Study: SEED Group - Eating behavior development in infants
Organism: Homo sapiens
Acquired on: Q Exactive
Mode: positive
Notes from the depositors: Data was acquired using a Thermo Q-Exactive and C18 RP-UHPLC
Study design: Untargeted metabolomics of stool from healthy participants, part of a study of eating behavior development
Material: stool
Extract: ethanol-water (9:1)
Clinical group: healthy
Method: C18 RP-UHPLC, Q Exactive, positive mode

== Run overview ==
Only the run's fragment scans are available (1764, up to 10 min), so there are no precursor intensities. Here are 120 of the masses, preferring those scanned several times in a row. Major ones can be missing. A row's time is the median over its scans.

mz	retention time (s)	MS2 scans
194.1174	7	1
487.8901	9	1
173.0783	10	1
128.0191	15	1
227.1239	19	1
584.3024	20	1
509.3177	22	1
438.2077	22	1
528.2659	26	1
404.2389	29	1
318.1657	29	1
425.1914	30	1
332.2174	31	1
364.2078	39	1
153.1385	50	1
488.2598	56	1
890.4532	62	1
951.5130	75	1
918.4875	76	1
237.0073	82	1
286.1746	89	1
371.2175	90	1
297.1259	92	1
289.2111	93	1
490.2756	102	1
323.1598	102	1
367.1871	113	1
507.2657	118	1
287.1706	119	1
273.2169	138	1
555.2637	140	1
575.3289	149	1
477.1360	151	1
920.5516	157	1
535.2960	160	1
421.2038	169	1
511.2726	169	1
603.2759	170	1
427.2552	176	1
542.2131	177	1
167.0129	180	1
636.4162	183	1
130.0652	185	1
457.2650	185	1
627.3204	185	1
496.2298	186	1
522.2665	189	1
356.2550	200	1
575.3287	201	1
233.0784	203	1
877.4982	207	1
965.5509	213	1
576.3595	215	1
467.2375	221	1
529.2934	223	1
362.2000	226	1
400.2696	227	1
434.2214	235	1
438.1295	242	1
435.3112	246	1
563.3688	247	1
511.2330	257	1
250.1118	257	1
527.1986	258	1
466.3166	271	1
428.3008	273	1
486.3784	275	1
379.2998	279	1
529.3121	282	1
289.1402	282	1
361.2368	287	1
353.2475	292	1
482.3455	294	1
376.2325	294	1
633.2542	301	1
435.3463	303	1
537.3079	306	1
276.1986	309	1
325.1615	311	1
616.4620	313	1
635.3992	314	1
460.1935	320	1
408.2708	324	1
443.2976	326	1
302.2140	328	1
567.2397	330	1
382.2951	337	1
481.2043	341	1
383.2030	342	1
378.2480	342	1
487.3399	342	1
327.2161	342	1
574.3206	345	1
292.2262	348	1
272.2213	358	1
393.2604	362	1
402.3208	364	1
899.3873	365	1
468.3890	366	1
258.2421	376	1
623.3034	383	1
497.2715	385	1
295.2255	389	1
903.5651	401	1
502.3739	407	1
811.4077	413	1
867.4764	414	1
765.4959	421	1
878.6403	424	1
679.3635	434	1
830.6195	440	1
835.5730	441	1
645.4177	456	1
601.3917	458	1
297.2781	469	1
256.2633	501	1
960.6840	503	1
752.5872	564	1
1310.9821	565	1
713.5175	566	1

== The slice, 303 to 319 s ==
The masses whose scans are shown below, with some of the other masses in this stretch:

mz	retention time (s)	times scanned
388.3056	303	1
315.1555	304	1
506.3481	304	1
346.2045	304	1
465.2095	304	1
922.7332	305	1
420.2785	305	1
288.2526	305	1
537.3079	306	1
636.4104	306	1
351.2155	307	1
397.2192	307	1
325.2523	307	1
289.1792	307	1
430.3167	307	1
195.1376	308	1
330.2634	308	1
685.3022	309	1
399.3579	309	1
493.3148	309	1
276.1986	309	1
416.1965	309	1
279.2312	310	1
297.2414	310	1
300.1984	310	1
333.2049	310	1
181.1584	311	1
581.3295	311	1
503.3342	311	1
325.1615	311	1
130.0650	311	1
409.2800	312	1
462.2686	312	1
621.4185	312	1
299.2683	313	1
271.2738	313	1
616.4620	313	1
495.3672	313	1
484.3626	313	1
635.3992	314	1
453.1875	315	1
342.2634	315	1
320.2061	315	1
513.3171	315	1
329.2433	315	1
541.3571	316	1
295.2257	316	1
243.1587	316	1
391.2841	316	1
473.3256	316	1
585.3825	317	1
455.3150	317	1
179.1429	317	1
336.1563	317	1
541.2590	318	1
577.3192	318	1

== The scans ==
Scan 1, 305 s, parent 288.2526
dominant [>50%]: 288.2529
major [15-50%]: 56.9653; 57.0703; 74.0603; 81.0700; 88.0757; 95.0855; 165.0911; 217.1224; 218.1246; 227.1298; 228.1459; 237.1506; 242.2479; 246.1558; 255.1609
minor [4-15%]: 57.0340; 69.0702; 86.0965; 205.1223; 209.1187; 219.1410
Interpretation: Tentative composition C16H34NO3+.

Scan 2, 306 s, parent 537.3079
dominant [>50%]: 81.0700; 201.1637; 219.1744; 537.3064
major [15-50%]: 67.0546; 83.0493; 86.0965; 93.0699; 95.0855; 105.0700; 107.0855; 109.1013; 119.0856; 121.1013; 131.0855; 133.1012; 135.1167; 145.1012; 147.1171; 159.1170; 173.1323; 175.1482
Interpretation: Fragments with one fitting formula: 173.1323 C13H17+, 159.1170 C12H15+, 147.1171 C11H15+, 145.1012 C11H13+, 135.1167 C10H15+, 133.1012 C10H13+, 131.0855 C10H11+, 121.1013 C9H13+, 119.0856 C9H11+, 109.1013 C8H13+, 107.0855 C8H11+, 105.0700 C8H9+, 95.0855 C7H11+, 93.0699 C7H9+, 86.0965 C5H12N+, 83.0493 C5H7O+, 81.0700 C6H9+, 67.0546 C5H7+. Candidate ion formulas, none certain: C28H46N2O6P+, score 0.10. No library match.

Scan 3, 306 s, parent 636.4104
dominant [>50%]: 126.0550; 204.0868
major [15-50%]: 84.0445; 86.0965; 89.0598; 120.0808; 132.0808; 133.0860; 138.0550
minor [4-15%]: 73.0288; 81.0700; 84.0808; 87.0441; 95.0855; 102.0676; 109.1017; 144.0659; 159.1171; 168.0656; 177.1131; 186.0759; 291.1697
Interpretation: Candidate ion formulas, none certain: C35H58NO9+, score 0.64. If C35H58NO9+: fragments: 204.0868 C8H14NO5+, 186.0759 C8H12NO4+, 168.0656 C8H10NO3+, 159.1171 C12H15+, 109.1017 C8H13+, 95.0855 C7H11+, 87.0441 C4H7O2+, 81.0700 C6H9+, 73.0288 C3H5O2+. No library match.

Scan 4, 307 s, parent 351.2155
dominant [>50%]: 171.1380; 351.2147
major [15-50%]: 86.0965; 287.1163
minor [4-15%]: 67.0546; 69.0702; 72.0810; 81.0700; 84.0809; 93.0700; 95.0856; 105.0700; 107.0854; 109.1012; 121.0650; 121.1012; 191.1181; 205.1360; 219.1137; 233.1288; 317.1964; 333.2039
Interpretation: Fragments with one fitting formula: 121.1012 C9H13+, 121.0650 C8H9O+, 109.1012 C8H13+, 107.0854 C8H11+, 105.0700 C8H9+, 95.0856 C7H11+, 93.0700 C7H9+, 86.0965 C5H12N+, 84.0809 C5H10N+, 81.0700 C6H9+, 72.0810 C4H10N+, 69.0702 C5H9+, 67.0546 C5H7+. No formula scored well. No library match.

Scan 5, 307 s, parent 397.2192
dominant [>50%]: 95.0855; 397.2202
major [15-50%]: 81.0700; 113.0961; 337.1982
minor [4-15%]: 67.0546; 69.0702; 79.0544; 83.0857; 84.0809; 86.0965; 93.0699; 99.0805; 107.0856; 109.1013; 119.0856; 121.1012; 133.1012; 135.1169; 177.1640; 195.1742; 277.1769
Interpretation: Neutral losses: C2H4O2 to 337.1982. Fragments with one fitting formula: 135.1169 C10H15+, 133.1012 C10H13+, 121.1012 C9H13+, 119.0856 C9H11+, 113.0961 C7H13O+, 109.1013 C8H13+, 107.0856 C8H11+, 99.0805 C6H11O+, 95.0855 C7H11+, 93.0699 C7H9+, 86.0965 C5H12N+, 84.0809 C5H10N+, 83.0857 C6H11+, 81.0700 C6H9+, 79.0544 C6H7+, 69.0702 C5H9+, 67.0546 C5H7+. No formula scored well. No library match.

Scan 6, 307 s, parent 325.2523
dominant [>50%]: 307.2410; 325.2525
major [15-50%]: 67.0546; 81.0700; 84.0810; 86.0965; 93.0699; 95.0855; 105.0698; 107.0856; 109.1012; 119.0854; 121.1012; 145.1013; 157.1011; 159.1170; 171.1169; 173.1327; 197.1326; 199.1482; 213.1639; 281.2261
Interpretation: Neutral losses: H2O to 307.2410. Fragments with one fitting formula: 173.1327 C13H17+, 171.1169 C13H15+, 159.1170 C12H15+, 157.1011 C12H13+, 145.1013 C11H13+, 121.1012 C9H13+, 119.0854 C9H11+, 109.1012 C8H13+, 107.0856 C8H11+, 105.0698 C8H9+, 95.0855 C7H11+, 93.0699 C7H9+, 86.0965 C5H12N+, 84.0810 C5H10N+, 81.0700 C6H9+, 67.0546 C5H7+. No formula scored well. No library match.

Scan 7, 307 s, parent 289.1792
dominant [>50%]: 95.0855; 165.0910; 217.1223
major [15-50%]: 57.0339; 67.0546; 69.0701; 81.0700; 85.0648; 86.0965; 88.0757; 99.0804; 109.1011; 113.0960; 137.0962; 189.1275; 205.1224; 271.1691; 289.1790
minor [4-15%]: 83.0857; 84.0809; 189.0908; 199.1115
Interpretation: Precursor ion composition C18H25O3+; no structure assigned.
Assigned peaks:
- m/z 57.0339 C3H5O+
- m/z 67.0546 C5H7+
- m/z 69.0701 C5H9+
- m/z 81.0700 C6H9+
- m/z 83.0857 C6H11+
- m/z 85.0648 C5H9O+
- m/z 95.0855 C7H11+
- m/z 99.0804 C6H11O+
- m/z 109.1011 C8H13+
- m/z 113.0960 C7H13O+
- m/z 137.0962 C9H13O+
- m/z 165.0910 C10H13O2+
- m/z 189.0908 C12H13O2+
- m/z 189.1275 C13H17O+
- m/z 199.1115 C14H15O+ (C4H10O2 lost)
- m/z 205.1224 C13H17O2+ (C5H8O lost)
- m/z 217.1223 C14H17O2+ (C4H8O lost)
- m/z 271.1691 C18H23O2+ (H2O lost)
- m/z 289.1790 precursor

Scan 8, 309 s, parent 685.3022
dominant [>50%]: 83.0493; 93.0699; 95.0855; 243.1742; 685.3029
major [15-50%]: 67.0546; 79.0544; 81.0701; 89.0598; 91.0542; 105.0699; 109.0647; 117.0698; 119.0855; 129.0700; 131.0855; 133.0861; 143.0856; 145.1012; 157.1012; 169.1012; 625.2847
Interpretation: Neutral losses: C2H4O2 to 625.2847. Fragments with one fitting formula: 169.1012 C13H13+, 157.1012 C12H13+, 145.1012 C11H13+, 143.0856 C11H11+, 133.0861 C6H13O3+, 131.0855 C10H11+, 129.0700 C10H9+, 119.0855 C9H11+, 117.0698 C9H9+, 105.0699 C8H9+, 95.0855 C7H11+, 93.0699 C7H9+, 91.0542 C7H7+, 89.0598 C4H9O2+, 83.0493 C5H7O+, 81.0701 C6H9+, 79.0544 C6H7+, 67.0546 C5H7+. Candidate ion formulas, none certain: C28H49N2O17+, score 0.39. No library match.

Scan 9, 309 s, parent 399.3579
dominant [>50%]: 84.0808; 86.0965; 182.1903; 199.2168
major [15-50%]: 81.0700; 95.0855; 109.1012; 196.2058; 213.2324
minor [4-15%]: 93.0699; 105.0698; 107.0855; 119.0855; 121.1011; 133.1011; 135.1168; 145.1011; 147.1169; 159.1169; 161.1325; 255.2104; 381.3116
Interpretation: Candidate ion formulas, none certain: C23H47N2O3+, score 0.66. If right, neutral C23H46N2O3, [M+H]+. If C23H47N2O3+: fragments: 213.2324 C13H29N2+, 199.2168 C12H27N2+, 196.2058 C13H26N+, 182.1903 C12H24N+, 161.1325 C12H17+, 159.1169 C12H15+, 147.1169 C11H15+, 145.1011 C11H13+, 135.1168 C10H15+, 133.1011 C10H13+, 121.1011 C9H13+, 119.0855 C9H11+, 109.1012 C8H13+, 107.0855 C8H11+, 105.0698 C8H9+, 95.0855 C7H11+, 93.0699 C7H9+, 86.0965 C5H12N+, 84.0808 C5H10N+, 81.0700 C6H9+. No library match.

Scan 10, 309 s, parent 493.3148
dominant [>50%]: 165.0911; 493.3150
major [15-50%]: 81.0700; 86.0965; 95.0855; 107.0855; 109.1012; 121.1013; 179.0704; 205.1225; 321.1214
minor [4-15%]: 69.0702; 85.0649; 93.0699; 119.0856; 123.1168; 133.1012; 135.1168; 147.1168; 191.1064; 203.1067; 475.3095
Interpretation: Fragments with one fitting formula: 147.1168 C11H15+, 135.1168 C10H15+, 133.1012 C10H13+, 123.1168 C9H15+, 121.1013 C9H13+, 119.0856 C9H11+, 109.1012 C8H13+, 107.0855 C8H11+, 95.0855 C7H11+, 93.0699 C7H9+, 86.0965 C5H12N+, 85.0649 C5H9O+, 81.0700 C6H9+, 69.0702 C5H9+. No formula scored well. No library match.

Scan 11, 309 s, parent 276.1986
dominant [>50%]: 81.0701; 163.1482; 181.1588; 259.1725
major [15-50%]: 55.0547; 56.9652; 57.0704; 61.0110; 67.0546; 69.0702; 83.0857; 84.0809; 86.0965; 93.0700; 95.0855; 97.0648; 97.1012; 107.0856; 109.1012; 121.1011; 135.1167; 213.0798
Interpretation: Neutral losses: NH3 to 259.1725. Candidate ion formulas, none certain: C14H30NO2S+, score 0.82. If right, neutral C14H29NO2S, [M+H]+. If C14H30NO2S+: fragment formulas: 259.1725 C14H27O2S+, 181.1588 C12H21O+, 163.1482 C12H19+, 135.1167 C10H15+, 121.1011 C9H13+, 109.1012 C8H13+, 107.0856 C8H11+, 97.1012 C7H13+, 97.0648 C6H9O+, 95.0855 C7H11+, 93.0700 C7H9+, 86.0965 C5H12N+, 84.0809 C5H10N+, 83.0857 C6H11+, 81.0701 C6H9+, 69.0702 C5H9+, 67.0546 C5H7+, 61.0110 C2H5S+, 57.0704 C4H9+, 55.0547 C4H7+. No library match.

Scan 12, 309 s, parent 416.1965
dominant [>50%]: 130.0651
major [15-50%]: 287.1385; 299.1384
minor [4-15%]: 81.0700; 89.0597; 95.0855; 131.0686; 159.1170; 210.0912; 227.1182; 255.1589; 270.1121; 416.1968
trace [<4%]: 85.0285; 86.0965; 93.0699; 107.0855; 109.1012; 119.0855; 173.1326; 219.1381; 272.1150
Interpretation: Candidate ion formulas, none certain: C25H26N3O3+, score 0.68. If right, neutral C25H25N3O3, [M+H]+. If C25H26N3O3+: peaks explained: 299.1384 C17H19N2O3+, 287.1385 C16H19N2O3+, 270.1121 C16H16NO3+, 227.1182 C14H15N2O+, 210.0912 C14H12NO+, 159.1170 C12H15+, 130.0651 C9H8N+, 95.0855 C7H11+, 81.0700 C6H9+. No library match.

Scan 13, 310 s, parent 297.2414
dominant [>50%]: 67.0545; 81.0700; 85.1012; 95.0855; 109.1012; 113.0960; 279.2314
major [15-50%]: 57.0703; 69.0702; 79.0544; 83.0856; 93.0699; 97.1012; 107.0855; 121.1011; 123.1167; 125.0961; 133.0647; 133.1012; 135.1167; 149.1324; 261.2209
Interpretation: Lipid FA 18:2;O (C18H32O3, [M+H]+), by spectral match.
Assigned peaks:
- m/z 57.0703 C4H9+
- m/z 67.0545 C5H7+
- m/z 69.0702 C5H9+
- m/z 79.0544 C6H7+
- m/z 81.0700 C6H9+
- m/z 83.0856 C6H11+
- m/z 85.1012 C6H13+
- m/z 93.0699 C7H9+
- m/z 95.0855 C7H11+
- m/z 97.1012 C7H13+
- m/z 107.0855 C8H11+
- m/z 109.1012 C8H13+
- m/z 121.1011 C9H13+
- m/z 123.1167 C9H15+
- m/z 125.0961 C8H13O+
- m/z 133.1012 C10H13+
- m/z 135.1167 C10H15+
- m/z 149.1324 C11H17+
- m/z 261.2209 C18H29O+ (2 H2O lost)
- m/z 279.2314 C18H31O2+ (H2O lost)

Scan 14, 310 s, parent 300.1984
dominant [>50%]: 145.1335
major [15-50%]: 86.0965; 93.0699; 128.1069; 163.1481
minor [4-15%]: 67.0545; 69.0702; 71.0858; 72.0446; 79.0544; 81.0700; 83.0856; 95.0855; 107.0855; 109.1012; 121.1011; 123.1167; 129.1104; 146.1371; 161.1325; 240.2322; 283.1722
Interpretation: Tentative composition C16H30NO2S+. This scan alone may not settle the call. (p = 0.81).
Assigned peaks:
- m/z 67.0545 C5H7+
- m/z 69.0702 C5H9+
- m/z 71.0858 C5H11+
- m/z 72.0446 C3H6NO+
- m/z 79.0544 C6H7+
- m/z 81.0700 C6H9+
- m/z 83.0856 C6H11+
- m/z 86.0965 C5H12N+
- m/z 93.0699 C7H9+
- m/z 95.0855 C7H11+
- m/z 107.0855 C8H11+
- m/z 109.1012 C8H13+
- m/z 121.1011 C9H13+
- m/z 123.1167 C9H15+
- m/z 128.1069 C7H14NO+
- m/z 161.1325 C12H17+
- m/z 163.1481 C12H19+
- m/z 240.2322 C15H30NO+ (COS lost)
- m/z 283.1722 C16H27O2S+ (NH3 lost)

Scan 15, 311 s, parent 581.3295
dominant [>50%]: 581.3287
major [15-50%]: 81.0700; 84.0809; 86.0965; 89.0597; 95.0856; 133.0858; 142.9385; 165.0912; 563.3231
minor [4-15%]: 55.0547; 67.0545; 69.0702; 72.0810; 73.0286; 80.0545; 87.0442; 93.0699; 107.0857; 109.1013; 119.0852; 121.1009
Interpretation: Fragments with one fitting formula: 121.1009 C9H13+, 119.0852 C9H11+, 109.1013 C8H13+, 107.0857 C8H11+, 95.0856 C7H11+, 93.0699 C7H9+, 89.0597 C4H9O2+, 87.0442 C4H7O2+, 86.0965 C5H12N+, 84.0809 C5H10N+, 81.0700 C6H9+, 73.0286 C3H5O2+, 72.0810 C4H10N+, 69.0702 C5H9+, 67.0545 C5H7+, 55.0547 C4H7+. No formula scored well. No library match.

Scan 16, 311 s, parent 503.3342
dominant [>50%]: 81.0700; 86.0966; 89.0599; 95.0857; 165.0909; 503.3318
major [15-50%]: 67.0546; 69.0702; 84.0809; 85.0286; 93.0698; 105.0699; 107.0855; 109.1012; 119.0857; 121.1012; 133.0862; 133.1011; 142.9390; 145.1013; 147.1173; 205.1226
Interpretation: Fragments with one fitting formula: 147.1173 C11H15+, 145.1013 C11H13+, 133.1011 C10H13+, 133.0862 C6H13O3+, 121.1012 C9H13+, 119.0857 C9H11+, 109.1012 C8H13+, 107.0855 C8H11+, 105.0699 C8H9+, 95.0857 C7H11+, 93.0698 C7H9+, 89.0599 C4H9O2+, 86.0966 C5H12N+, 85.0286 C4H5O2+, 84.0809 C5H10N+, 81.0700 C6H9+, 69.0702 C5H9+, 67.0546 C5H7+. No formula scored well. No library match.

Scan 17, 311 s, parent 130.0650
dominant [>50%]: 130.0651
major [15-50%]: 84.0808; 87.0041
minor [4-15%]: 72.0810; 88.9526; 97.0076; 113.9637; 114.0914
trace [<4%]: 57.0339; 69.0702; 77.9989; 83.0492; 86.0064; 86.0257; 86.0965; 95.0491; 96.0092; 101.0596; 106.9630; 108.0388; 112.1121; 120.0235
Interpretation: Tentative composition C9H8N+. May be an in-source fragment.

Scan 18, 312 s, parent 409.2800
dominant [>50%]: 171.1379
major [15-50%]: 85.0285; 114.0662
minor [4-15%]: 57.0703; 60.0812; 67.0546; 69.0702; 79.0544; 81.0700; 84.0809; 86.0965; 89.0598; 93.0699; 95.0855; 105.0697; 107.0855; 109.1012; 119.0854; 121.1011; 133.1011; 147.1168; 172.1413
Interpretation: Tentative composition C20H41O8+. (p = 0.51).
Candidates for C20H40O8 [M+H]+, with the chance of each:
- CCCCC(CC)C(=O)OCCOCCOCCOCCOCCOCCO: 27%
- CCCCCCCC(=O)OCCOCCOCCOCCOCCOCCO: 11%
- something else: 62%
Assigned peaks:
- m/z 57.0703 C4H9+
- m/z 67.0546 C5H7+
- m/z 69.0702 C5H9+
- m/z 79.0544 C6H7+
- m/z 81.0700 C6H9+
- m/z 85.0285 C4H5O2+
- m/z 89.0598 C4H9O2+
- m/z 93.0699 C7H9+
- m/z 95.0855 C7H11+
- m/z 105.0697 C8H9+
- m/z 107.0855 C8H11+
- m/z 109.1012 C8H13+
- m/z 119.0854 C9H11+
- m/z 121.1011 C9H13+
- m/z 133.1011 C10H13+
- m/z 147.1168 C11H15+
- m/z 171.1379 C10H19O2+

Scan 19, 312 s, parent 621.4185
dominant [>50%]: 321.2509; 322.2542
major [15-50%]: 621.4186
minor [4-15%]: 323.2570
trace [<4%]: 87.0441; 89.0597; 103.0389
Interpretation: Tentative composition C30H62NaO11+. This scan alone may not settle the call. Some main peaks are unassigned, so the spectrum may be mixed.

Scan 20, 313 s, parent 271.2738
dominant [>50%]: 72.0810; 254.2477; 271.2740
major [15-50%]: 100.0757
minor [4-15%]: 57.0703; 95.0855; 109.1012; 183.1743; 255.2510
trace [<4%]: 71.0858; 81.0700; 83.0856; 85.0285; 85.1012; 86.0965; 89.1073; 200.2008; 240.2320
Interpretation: C16H35N2O+; most likely C16H34N2O as [M+H]+. No structure assigned. (p = 0.98).
Assigned peaks:
- m/z 57.0703 C4H9+
- m/z 72.0810 C4H10N+
- m/z 95.0855 C7H11+
- m/z 100.0757 C5H10NO+
- m/z 109.1012 C8H13+
- m/z 183.1743 C12H23O+ (C4H12N2 lost)
- m/z 254.2477 C16H32NO+ (NH3 lost)
- m/z 271.2740 precursor

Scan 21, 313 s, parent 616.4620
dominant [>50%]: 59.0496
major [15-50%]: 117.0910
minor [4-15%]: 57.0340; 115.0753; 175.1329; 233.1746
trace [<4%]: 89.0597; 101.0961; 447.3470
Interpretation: Likely PPG (10), CC(O)COC(C)COC(C)COC(C)COC(C)COC(C)COC(C)COC(C)COC(C)COC(C)CO (C30H62O11, [M+NH4]+). (p = 0.81).
Candidates for C30H62O11 [M+NH4]+, with the chance of each:
- PPG (10), CC(O)COC(C)COC(C)COC(C)COC(C)COC(C)COC(C)COC(C)COC(C)COC(C)CO: 81%
- CC(O)COC(C)COC(C)COC(C)COC(C)COCC(C)OCC(C)OCC(C)OCC(C)OCC(C)O: 6%
- something else: 13%
Assigned peaks:
- m/z 57.0340 C3H5O+
- m/z 59.0496 C3H7O+
- m/z 115.0753 C6H11O2+
- m/z 117.0910 C6H13O2+
- m/z 175.1329 C9H19O3+
- m/z 233.1746 C12H25O4+

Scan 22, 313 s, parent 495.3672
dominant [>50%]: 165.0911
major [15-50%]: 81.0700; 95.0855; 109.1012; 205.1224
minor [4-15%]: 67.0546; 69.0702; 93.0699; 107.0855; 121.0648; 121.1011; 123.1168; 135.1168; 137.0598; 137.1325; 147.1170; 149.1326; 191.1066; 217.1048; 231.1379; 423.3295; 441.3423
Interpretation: C29H51O6+; most likely C29H50O6 as [M+H]+. No structure assigned. (p = 0.89).
Assigned peaks:
- m/z 67.0546 C5H7+
- m/z 69.0702 C5H9+
- m/z 81.0700 C6H9+
- m/z 93.0699 C7H9+
- m/z 95.0855 C7H11+
- m/z 107.0855 C8H11+
- m/z 109.1012 C8H13+
- m/z 121.0648 C8H9O+
- m/z 121.1011 C9H13+
- m/z 123.1168 C9H15+
- m/z 135.1168 C10H15+
- m/z 137.0598 C8H9O2+
- m/z 137.1325 C10H17+
- m/z 147.1170 C11H15+
- m/z 149.1326 C11H17+
- m/z 165.0911 C10H13O2+
- m/z 191.1066 C12H15O2+
- m/z 205.1224 C13H17O2+
- m/z 231.1379 C15H19O2+

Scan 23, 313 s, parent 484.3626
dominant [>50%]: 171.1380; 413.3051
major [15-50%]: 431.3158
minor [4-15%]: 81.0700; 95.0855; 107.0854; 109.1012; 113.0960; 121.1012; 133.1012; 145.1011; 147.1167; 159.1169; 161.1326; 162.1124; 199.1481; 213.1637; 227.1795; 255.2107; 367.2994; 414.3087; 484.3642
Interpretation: C27H50NO6+; most likely C27H46O6 as [M+NH4]+. No structure assigned. (p = 0.97).
Candidates for C27H46O6 [M+NH4]+, with the chance of each:
- CC(CCC(O)C(C)C(=O)O)C1CCC2C3C(O)CC4CC(O)CCC4(C)C3CC(O)C12C: 12%
- CC(CCCC(C)(O)C(=O)O)C1CCC2C3C(O)CC4CC(O)CCC4(C)C3CC(O)C12C: 6%
- CC(CCC(O)C(C)C1C(O)CC2C3C(O)CC4CC(O)CCC4(C)C3CCC21C)C(=O)O: 3%
- something else: 79%
Assigned peaks:
- m/z 81.0700 C6H9+
- m/z 95.0855 C7H11+
- m/z 107.0854 C8H11+
- m/z 109.1012 C8H13+
- m/z 113.0960 C7H13O+
- m/z 121.1012 C9H13+
- m/z 133.1012 C10H13+
- m/z 145.1011 C11H13+
- m/z 147.1167 C11H15+
- m/z 159.1169 C12H15+
- m/z 161.1326 C12H17+
- m/z 162.1124 C7H16NO3+
- m/z 171.1380 C10H19O2+
- m/z 199.1481 C15H19+
- m/z 213.1637 C16H21+
- m/z 227.1795 C17H23+
- m/z 255.2107 C19H27+
- m/z 367.2994 C26H39O+
- m/z 413.3051 C27H41O3+
- m/z 431.3158 C27H43O4+ (2 H2O + NH3 lost)
- m/z 484.3642 precursor

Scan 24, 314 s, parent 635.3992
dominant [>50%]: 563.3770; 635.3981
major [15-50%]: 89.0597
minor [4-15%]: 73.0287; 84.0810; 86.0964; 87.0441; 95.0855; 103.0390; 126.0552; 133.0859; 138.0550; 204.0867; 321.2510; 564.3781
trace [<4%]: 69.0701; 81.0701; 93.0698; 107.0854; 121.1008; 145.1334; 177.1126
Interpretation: Fragments with one fitting formula: 138.0550 C7H8NO2+, 133.0859 C6H13O3+, 126.0552 C6H8NO2+, 121.1008 C9H13+, 103.0390 C4H7O3+, 95.0855 C7H11+, 93.0698 C7H9+, 89.0597 C4H9O2+, 87.0441 C4H7O2+, 86.0964 C5H12N+, 84.0810 C5H10N+, 81.0701 C6H9+, 73.0287 C3H5O2+. No formula scored well. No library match.

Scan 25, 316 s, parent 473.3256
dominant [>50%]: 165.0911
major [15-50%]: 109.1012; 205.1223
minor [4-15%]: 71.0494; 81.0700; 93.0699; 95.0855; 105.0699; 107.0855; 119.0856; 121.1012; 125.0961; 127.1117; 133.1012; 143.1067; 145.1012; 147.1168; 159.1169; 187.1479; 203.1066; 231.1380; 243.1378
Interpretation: The ion is C29H45O5+. (p = 1.00).
Candidates for C29H44O5 [M+H]+, with the chance of each:
- COc1cc(C)c(OC)c(CC=C(C)CC(O)C=C(C)CCCC(C)C(=O)CC2OC2(C)C)c1: 5%
- COc1cc(C)c(OC)c(CC=C(C)CC(=O)C=C(C)CCCC(C)C(=O)CCC(C)(C)O)c1: 4%
- COc1cc(C)c(OC)c(CC=C(C)CC(O)C=C(C)CCC=C(C)C2CC(O)C(C)(C)O2)c1: 4%
- COc1cc(C)c(OC)c(CC=C(C)CC(=O)CC2(C)CCCC2(C)C(=O)CCC(C)(C)O)c1: 3%
- COc1cc(C)c(OC)c(CC=C(C)CC(=O)C=C(C)CCC=C(C)CCC(O)C(C)(C)O)c1: 3%
- something else: 81%
Assigned peaks:
- m/z 71.0494 C4H7O+
- m/z 81.0700 C6H9+
- m/z 93.0699 C7H9+
- m/z 95.0855 C7H11+
- m/z 105.0699 C8H9+
- m/z 107.0855 C8H11+
- m/z 109.1012 C8H13+
- m/z 119.0856 C9H11+
- m/z 121.1012 C9H13+
- m/z 125.0961 C8H13O+
- m/z 127.1117 C8H15O+
- m/z 133.1012 C10H13+
- m/z 143.1067 C8H15O2+
- m/z 145.1012 C11H13+
- m/z 147.1168 C11H15+
- m/z 159.1169 C12H15+
- m/z 165.0911 C10H13O2+
- m/z 187.1479 C14H19+
- m/z 203.1066 C13H15O2+
- m/z 205.1223 C13H17O2+
- m/z 231.1380 C15H19O2+
- m/z 243.1378 C16H19O2+

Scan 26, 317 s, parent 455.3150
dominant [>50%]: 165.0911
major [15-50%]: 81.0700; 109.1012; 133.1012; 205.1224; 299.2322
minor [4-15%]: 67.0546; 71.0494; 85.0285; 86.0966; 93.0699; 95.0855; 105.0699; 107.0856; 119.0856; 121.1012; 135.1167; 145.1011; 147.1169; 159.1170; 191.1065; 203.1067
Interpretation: The ion is C29H43O4+. (p = 1.00). Likely class: Prenol lipids.
Candidates, with the chance of each:
- 13'-carboxy-alpha-tocotrienol, CC(=CCCC(C)=CCCC1(C)CCc2c(C)c(O)c(C)c(C)c2O1)CCC=C(C)C(=O)O as [M+H]+: 9%
- COc1cc(C)c(OC)c(CC=C(C)CC(=O)C=C(C)CCC=C(C)CCC(O)C(C)(C)O)c1 as [M+H-H2O]+: 3%
- something else: 88%
Assigned peaks:
- m/z 67.0546 C5H7+
- m/z 71.0494 C4H7O+
- m/z 81.0700 C6H9+
- m/z 85.0285 C4H5O2+
- m/z 93.0699 C7H9+
- m/z 95.0855 C7H11+
- m/z 105.0699 C8H9+
- m/z 107.0856 C8H11+
- m/z 109.1012 C8H13+
- m/z 119.0856 C9H11+
- m/z 121.1012 C9H13+
- m/z 133.1012 C10H13+
- m/z 135.1167 C10H15+
- m/z 145.1011 C11H13+
- m/z 147.1169 C11H15+
- m/z 159.1170 C12H15+
- m/z 165.0911 C10H13O2+
- m/z 191.1065 C12H15O2+
- m/z 203.1067 C13H15O2+
- m/z 205.1224 C13H17O2+

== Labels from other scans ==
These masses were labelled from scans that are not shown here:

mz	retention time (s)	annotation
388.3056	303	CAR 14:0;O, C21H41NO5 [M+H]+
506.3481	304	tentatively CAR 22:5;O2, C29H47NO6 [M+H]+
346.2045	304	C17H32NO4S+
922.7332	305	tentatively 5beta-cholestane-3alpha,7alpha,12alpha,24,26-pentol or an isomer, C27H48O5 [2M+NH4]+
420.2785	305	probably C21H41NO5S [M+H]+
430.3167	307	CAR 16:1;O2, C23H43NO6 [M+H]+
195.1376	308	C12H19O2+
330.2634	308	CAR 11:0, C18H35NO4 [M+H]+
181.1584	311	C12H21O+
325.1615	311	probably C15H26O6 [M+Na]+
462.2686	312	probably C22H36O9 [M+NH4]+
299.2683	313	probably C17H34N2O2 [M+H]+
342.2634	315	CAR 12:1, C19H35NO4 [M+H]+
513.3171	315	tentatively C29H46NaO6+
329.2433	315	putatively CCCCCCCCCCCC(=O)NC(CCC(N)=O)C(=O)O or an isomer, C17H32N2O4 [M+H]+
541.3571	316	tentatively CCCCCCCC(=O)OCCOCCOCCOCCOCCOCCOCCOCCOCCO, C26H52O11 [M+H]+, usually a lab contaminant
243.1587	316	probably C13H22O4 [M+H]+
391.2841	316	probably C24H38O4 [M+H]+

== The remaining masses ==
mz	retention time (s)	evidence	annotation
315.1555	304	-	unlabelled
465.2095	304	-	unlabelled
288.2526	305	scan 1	tentatively C16H34NO3+
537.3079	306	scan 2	unlabelled
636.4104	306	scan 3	unlabelled
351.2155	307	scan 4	unlabelled
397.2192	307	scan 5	unlabelled
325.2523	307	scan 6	unlabelled
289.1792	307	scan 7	C18H25O3+
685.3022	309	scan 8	unlabelled
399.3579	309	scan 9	unlabelled
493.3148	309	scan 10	unlabelled
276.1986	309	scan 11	unlabelled
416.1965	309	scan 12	unlabelled
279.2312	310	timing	probably [M+H-H2O]+ of the molecule that gives 297.2414 (putatively FA 18:2;O)
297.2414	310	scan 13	putatively FA 18:2;O, C18H32O3 [M+H]+
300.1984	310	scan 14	tentatively C16H30NO2S+
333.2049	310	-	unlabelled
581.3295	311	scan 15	unlabelled
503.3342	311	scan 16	unlabelled
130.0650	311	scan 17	tentatively C9H8N+
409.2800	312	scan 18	tentatively C20H41O8+
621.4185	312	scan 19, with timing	probably [M+Na]+ of the molecule that gives 616.4620 (likely PPG (10)), usually a lab contaminant
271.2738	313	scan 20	probably C16H34N2O [M+H]+
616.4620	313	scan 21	likely PPG (10), C30H62O11 [M+NH4]+, usually a lab contaminant
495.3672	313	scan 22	probably C29H50O6 [M+H]+
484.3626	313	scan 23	probably C27H46O6 [M+NH4]+
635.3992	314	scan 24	unlabelled
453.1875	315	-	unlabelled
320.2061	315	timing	probably [M+NH4]+ of the molecule that gives 325.1615 (C15H26O6)
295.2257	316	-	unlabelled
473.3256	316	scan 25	C29H45O5+
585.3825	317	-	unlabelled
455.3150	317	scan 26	C29H43O4+
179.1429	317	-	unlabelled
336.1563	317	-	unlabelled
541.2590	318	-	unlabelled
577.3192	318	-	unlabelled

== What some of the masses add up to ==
- At 310 s, 2 masses probably come from one molecule, putatively FA 18:2;O (C18H32O3): 297.2414 [M+H]+ and 279.2312 [M+H-H2O]+.
- At 311 s, 2 masses probably come from one molecule, C15H26O6: 325.1615 [M+Na]+ and 320.2061 [M+NH4]+.
- At 313 s, 2 masses probably come from one molecule, likely PPG (10) (C30H62O11), usually a lab contaminant: 616.4620 [M+NH4]+ and 621.4185 [M+Na]+.